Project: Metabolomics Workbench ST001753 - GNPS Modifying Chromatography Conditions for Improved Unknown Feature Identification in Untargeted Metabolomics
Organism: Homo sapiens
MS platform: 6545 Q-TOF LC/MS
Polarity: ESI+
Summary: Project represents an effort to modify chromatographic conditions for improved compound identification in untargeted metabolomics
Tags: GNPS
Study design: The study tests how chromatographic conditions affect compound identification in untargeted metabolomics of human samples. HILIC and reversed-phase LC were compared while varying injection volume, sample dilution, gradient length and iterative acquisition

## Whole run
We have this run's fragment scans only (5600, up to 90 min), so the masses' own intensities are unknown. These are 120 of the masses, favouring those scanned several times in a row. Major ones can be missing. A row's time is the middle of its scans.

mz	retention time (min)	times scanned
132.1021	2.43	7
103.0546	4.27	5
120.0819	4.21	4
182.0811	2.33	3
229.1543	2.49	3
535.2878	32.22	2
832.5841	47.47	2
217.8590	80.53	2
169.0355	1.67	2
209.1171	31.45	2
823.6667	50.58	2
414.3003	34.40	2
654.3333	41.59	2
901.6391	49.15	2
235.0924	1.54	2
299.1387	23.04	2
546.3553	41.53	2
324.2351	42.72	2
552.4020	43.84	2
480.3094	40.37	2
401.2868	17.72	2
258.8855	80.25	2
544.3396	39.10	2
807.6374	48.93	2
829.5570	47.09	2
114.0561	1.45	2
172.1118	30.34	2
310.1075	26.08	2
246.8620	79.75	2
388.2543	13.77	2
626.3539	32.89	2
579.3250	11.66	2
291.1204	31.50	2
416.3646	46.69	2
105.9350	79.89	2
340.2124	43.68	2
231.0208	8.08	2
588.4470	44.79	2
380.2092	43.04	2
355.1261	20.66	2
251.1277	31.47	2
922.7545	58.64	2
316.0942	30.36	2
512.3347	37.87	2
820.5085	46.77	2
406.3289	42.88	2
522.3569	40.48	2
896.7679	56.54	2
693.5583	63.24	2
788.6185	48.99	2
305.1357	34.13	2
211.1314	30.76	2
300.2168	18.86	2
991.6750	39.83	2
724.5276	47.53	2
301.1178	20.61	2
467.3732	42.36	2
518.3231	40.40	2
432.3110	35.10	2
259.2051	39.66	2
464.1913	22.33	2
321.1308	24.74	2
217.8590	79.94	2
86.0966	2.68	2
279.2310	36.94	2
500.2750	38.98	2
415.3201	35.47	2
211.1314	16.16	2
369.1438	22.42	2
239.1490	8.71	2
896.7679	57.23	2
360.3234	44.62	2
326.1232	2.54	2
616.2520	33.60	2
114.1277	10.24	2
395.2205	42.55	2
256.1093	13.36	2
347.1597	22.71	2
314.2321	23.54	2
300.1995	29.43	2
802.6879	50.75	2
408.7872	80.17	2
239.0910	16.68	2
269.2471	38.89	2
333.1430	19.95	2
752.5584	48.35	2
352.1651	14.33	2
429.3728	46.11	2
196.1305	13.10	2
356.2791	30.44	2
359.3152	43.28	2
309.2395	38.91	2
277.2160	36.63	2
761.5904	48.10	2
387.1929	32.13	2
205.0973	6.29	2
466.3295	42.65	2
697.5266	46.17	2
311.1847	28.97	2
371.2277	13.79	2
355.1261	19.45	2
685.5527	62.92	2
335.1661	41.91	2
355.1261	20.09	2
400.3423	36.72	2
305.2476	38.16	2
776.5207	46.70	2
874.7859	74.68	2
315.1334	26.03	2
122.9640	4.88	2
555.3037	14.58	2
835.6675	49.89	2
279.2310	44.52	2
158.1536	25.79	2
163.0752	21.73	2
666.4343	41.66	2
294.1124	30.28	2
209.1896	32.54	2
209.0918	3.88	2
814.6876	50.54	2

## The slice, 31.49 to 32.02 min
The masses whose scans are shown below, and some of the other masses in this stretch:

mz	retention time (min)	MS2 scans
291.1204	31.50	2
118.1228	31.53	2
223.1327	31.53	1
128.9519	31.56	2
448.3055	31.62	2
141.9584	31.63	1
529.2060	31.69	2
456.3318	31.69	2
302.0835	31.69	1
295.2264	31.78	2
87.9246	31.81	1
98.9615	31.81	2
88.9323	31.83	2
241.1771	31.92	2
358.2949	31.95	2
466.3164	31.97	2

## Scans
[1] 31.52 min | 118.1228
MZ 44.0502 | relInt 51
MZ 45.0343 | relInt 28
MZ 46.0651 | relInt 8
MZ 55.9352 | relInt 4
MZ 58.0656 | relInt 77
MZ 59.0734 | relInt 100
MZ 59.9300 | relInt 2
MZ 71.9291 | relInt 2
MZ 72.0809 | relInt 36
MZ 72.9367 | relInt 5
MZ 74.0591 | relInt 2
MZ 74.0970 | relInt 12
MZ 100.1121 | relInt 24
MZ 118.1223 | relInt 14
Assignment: Likely N,N-Diethylethanolamine, CCN(CC)CCO (C6H15NO, [M+H]+). Class: Organonitrogen compounds.
Chance of each structure for C6H15NO [M+H]+:
- N,N-Diethylethanolamine, CCN(CC)CCO: 80%
- something else: 20%
Assigned peaks:
- 118.1223 precursor
- 100.1121 C6H14N+
- 74.0970 C4H12N+
- 72.0809 C4H10N+
- 58.0656 C3H8N+
- 46.0651 C2H8N+
- 45.0343 C2H5O+
- 44.0502 C2H6N+

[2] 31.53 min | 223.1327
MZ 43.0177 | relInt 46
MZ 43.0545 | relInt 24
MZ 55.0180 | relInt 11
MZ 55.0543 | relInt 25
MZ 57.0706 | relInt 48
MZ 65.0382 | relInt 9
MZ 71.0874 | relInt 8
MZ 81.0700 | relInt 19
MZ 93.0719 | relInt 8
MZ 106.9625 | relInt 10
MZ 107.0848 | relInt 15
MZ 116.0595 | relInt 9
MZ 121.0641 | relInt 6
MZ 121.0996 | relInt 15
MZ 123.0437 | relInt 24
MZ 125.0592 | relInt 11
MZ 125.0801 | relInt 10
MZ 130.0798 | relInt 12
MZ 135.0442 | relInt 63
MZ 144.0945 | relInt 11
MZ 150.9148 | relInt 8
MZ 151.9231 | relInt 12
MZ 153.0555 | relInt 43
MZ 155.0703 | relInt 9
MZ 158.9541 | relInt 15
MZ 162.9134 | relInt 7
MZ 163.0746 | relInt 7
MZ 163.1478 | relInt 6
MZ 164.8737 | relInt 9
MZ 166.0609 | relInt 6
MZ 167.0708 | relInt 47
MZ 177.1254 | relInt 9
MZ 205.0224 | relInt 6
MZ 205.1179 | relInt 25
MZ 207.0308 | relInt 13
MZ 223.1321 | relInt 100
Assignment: Composition C13H19O3+; not identified further.
Assigned peaks:
- 223.1321 precursor
- 167.0708 C9H11O3+
- 163.0746 C10H11O2+
- 155.0703 C8H11O3+
- 153.0555 C8H9O3+
- 135.0442 C8H7O2+
- 125.0592 C7H9O2+
- 123.0437 C7H7O2+
- 121.0641 C8H9O+
- 107.0848 C8H11+
- 81.0700 C6H9+
- 65.0382 C5H5+
- 57.0706 C4H9+
- 55.0543 C4H7+
- 55.0180 C3H3O+
- 43.0545 C3H7+
- 43.0177 C2H3O+

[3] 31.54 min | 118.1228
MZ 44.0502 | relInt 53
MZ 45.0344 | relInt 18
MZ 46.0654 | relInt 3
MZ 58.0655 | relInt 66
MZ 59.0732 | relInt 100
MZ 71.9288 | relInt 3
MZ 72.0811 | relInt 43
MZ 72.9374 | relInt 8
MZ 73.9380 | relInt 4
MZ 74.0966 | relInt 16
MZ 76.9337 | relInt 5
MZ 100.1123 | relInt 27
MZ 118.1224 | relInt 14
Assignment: Likely N,N-Diethylethanolamine, CCN(CC)CCO (C6H15NO, [M+H]+). Class: Organonitrogen compounds.
Chance of each structure for C6H15NO [M+H]+:
- N,N-Diethylethanolamine, CCN(CC)CCO: 80%
- something else: 20%
Assigned peaks:
- 118.1224 precursor
- 100.1123 C6H14N+
- 74.0966 C4H12N+
- 72.0811 C4H10N+
- 58.0655 C3H8N+
- 45.0344 C2H5O+
- 44.0502 C2H6N+

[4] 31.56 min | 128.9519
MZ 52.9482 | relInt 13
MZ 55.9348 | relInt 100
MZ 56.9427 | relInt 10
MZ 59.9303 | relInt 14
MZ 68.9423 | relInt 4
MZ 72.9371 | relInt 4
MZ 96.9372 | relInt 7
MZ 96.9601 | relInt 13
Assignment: Reads as inorganic or metal-containing ion.

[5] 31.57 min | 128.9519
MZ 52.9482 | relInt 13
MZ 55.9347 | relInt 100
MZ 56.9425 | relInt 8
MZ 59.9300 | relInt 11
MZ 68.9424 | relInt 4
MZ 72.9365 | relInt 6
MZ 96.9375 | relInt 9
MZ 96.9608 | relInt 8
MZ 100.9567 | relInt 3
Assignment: Reads as inorganic or metal-containing ion.

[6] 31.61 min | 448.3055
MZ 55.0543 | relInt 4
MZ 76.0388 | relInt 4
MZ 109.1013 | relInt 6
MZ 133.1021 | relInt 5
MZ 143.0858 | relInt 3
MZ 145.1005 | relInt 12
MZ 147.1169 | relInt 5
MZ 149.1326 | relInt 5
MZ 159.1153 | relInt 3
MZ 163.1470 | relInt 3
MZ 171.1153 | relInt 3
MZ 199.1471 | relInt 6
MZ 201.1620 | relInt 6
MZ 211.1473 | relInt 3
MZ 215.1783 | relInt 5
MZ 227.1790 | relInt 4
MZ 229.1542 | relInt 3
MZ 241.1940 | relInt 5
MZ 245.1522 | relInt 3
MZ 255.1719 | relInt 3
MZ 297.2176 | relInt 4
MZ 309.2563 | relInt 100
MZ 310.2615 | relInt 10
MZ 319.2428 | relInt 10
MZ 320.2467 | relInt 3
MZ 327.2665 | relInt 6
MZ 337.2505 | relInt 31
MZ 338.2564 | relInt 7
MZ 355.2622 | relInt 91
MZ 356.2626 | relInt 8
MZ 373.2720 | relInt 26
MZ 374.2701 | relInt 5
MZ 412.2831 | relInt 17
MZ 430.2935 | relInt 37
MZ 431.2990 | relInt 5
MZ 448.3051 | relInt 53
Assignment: Composition C26H42NO5+; not identified further. Class: Steroids and steroid derivatives.
Assigned peaks:
- 448.3051 precursor
- 430.2935 C26H40NO4+
- 412.2831 C26H38NO3+
- 374.2701 C23H36NO3+
- 373.2720 C24H37O3+
- 355.2622 C24H35O2+
- 337.2505 C24H33O+
- 327.2665 C23H35O+
- 319.2428 C24H31+
- 309.2563 C23H33+
- 241.1940 C18H25+
- 227.1790 C17H23+
- 215.1783 C16H23+
- 201.1620 C15H21+
- 199.1471 C15H19+
- 149.1326 C11H17+
- 147.1169 C11H15+
- 145.1005 C11H13+
- 133.1021 C10H13+
- 109.1013 C8H13+
- 55.0543 C4H7+

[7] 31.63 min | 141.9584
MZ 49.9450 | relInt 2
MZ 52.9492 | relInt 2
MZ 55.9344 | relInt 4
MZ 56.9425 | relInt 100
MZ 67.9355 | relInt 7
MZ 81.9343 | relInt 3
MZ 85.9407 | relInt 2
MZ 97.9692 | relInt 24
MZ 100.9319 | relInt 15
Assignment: Reads as inorganic or metal-containing ion.

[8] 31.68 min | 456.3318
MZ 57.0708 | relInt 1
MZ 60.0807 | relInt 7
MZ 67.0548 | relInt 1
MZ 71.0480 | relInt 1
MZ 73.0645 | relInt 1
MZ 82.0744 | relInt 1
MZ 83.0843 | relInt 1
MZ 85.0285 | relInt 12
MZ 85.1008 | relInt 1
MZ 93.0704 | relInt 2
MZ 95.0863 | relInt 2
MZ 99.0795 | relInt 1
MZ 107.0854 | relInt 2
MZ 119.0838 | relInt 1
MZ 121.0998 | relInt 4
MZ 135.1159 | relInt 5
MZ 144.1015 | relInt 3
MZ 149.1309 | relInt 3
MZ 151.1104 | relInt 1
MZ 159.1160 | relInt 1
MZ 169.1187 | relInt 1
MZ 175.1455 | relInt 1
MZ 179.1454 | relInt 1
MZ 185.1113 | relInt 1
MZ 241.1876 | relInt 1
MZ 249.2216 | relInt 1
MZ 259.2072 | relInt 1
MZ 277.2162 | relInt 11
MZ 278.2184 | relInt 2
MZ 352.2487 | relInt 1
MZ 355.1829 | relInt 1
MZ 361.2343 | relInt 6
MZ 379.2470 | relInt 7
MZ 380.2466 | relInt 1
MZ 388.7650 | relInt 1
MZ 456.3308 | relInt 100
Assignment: [M+H]+ of CAR 18:2;O2, C25H45NO6 (rule-based lipid annotation). Only the carbons, unsaturation and extra oxygens of the chain are known.
Assigned peaks:
- 456.3308 precursor
- 379.2470 C22H35O5+
- 361.2343 C22H33O4+
- 352.2487 C20H34NO4+
- 277.2162 C18H29O2+
- 249.2216 C17H29O+
- 159.1160 C12H15+
- 151.1104 C10H15O+
- 144.1015 C7H14NO2+
- 135.1159 C10H15+
- 121.0998 C9H13+
- 107.0854 C8H11+
- 99.0795 C6H11O+
- 95.0863 C7H11+
- 93.0704 C7H9+
- 85.1008 C6H13+
- 85.0285 C4H5O2+
- 83.0843 C6H11+
- 73.0645 C4H9O+
- 71.0480 C4H7O+
- 67.0548 C5H7+
- 60.0807 C3H10N+
- 57.0708 C4H9+

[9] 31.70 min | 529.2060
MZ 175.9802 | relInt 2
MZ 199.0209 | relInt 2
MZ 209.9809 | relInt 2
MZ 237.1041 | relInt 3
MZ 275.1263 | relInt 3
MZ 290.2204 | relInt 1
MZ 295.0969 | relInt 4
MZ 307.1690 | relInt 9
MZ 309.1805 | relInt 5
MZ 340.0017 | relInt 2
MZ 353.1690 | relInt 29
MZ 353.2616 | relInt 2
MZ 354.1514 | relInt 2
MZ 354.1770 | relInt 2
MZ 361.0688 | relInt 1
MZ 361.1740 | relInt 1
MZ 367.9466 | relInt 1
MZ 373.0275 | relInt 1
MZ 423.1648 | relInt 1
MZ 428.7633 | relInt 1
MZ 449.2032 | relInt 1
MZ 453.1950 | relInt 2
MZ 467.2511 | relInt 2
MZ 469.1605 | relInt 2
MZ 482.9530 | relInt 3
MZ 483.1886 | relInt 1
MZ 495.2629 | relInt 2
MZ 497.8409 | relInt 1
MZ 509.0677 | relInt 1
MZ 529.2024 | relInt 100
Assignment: Best ion formula, uncertain: C26H34NaO10+.
Assigned peaks:
- 529.2024 precursor
- 353.1690 C20H26NaO4+
- 309.1805 C19H26NaO2+
- 295.0969 C18H15O4+
- 199.0209 C6H8NaO6+

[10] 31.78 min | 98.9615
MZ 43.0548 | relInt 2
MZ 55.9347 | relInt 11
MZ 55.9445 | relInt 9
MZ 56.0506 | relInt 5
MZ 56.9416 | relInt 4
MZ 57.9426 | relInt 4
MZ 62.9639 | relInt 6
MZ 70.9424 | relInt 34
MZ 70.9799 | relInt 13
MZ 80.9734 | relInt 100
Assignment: Reads as inorganic or metal-containing ion.

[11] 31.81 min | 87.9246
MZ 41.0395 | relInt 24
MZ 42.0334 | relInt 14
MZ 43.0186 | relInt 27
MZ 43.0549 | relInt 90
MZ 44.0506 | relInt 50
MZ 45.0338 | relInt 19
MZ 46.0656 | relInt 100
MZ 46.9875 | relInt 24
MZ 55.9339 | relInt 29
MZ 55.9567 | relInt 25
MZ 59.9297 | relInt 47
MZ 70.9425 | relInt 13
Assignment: Neutral losses: CO to 59.9297.

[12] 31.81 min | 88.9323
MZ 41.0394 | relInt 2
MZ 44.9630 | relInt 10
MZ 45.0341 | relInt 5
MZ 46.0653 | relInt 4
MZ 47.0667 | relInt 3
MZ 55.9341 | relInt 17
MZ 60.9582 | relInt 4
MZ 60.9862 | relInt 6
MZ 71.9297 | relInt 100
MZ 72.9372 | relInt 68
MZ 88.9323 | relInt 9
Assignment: Reads as inorganic or metal-containing ion.

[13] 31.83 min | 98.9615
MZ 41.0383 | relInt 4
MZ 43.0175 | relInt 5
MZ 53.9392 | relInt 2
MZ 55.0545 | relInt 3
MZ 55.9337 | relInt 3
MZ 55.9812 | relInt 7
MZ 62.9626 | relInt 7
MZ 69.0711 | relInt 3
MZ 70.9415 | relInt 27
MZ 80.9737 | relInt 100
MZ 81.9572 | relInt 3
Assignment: Reads as inorganic or metal-containing ion.

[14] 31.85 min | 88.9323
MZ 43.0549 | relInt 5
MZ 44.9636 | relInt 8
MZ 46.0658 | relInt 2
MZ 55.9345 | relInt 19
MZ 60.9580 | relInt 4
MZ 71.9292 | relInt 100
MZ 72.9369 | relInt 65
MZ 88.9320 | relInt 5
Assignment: Reads as inorganic or metal-containing ion.

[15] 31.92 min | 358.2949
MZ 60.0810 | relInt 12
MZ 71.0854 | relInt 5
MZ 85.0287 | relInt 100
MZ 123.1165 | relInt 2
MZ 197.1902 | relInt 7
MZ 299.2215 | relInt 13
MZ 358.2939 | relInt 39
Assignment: CAR 13:0, C20H39NO4, [M+H]+; acylcarnitine by its class-specific fragments. The spectrum gives chain length, not branching or attachment site.
Assigned peaks:
- 358.2939 precursor
- 299.2215 C17H31O4+
- 197.1902 C13H25O+
- 85.0287 C4H5O2+
- 71.0854 C5H11+
- 60.0810 C3H10N+

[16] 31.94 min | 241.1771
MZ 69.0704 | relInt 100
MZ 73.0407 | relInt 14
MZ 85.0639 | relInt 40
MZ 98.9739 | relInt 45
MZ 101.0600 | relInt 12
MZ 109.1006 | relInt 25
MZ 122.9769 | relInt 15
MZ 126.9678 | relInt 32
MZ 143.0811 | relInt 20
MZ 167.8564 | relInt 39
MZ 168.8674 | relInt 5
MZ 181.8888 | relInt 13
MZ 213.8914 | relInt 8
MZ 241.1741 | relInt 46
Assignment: Unknown.

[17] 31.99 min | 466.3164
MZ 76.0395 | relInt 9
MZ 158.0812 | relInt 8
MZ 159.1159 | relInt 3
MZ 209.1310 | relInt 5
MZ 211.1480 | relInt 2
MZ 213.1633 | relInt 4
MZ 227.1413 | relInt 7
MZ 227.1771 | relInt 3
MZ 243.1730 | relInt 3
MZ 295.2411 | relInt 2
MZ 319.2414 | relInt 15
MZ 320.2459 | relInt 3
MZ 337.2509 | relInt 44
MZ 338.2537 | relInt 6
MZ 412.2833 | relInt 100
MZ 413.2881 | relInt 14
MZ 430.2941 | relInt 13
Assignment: glycocholic acid, C26H43NO6, [M+H]+, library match (level 2). SMILES CC(CCC(=O)NCC(=O)O)C1CCC2C3C(O)CC4CC(O)CCC4(C)C3CC(O)C12C.
Assigned peaks:
- 430.2941 C26H40NO4+
- 412.2833 C26H38NO3+
- 337.2509 C24H33O+
- 319.2414 C24H31+
- 227.1413 C16H19O+
- 213.1633 C16H21+
- 209.1310 C16H17+
- 159.1159 C12H15+
- 158.0812 C7H12NO3+ from *C(C)CCC(=O)NCC(=O)O
- 76.0395 C2H6NO2+

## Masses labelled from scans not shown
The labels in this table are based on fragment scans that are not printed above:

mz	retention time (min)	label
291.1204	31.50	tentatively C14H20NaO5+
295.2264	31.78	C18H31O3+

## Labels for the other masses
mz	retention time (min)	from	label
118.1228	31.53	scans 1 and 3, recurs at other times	likely N,N-Diethylethanolamine, C6H15NO [M+H]+, usually a lab contaminant (perhaps background, or a peak's tail)
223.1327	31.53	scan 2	C13H19O3+
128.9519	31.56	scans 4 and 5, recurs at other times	probably an inorganic or metal-containing ion (perhaps background, or a peak's tail)
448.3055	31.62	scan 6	C26H42NO5+
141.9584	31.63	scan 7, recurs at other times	probably an inorganic or metal-containing ion (perhaps background, or a peak's tail)
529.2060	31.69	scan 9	tentatively C26H34NaO10+
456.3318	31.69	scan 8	CAR 18:2;O2, C25H45NO6 [M+H]+
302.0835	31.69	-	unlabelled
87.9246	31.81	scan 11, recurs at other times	unlabelled (perhaps background, or a peak's tail)
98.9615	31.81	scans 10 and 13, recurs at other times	probably an inorganic or metal-containing ion (perhaps background, or a peak's tail)
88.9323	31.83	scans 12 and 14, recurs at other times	probably an inorganic or metal-containing ion (perhaps background, or a peak's tail)
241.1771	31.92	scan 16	unlabelled
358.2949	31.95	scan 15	CAR 13:0, C20H39NO4 [M+H]+
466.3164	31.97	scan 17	putatively glycocholic acid, C26H43NO6 [M+H]+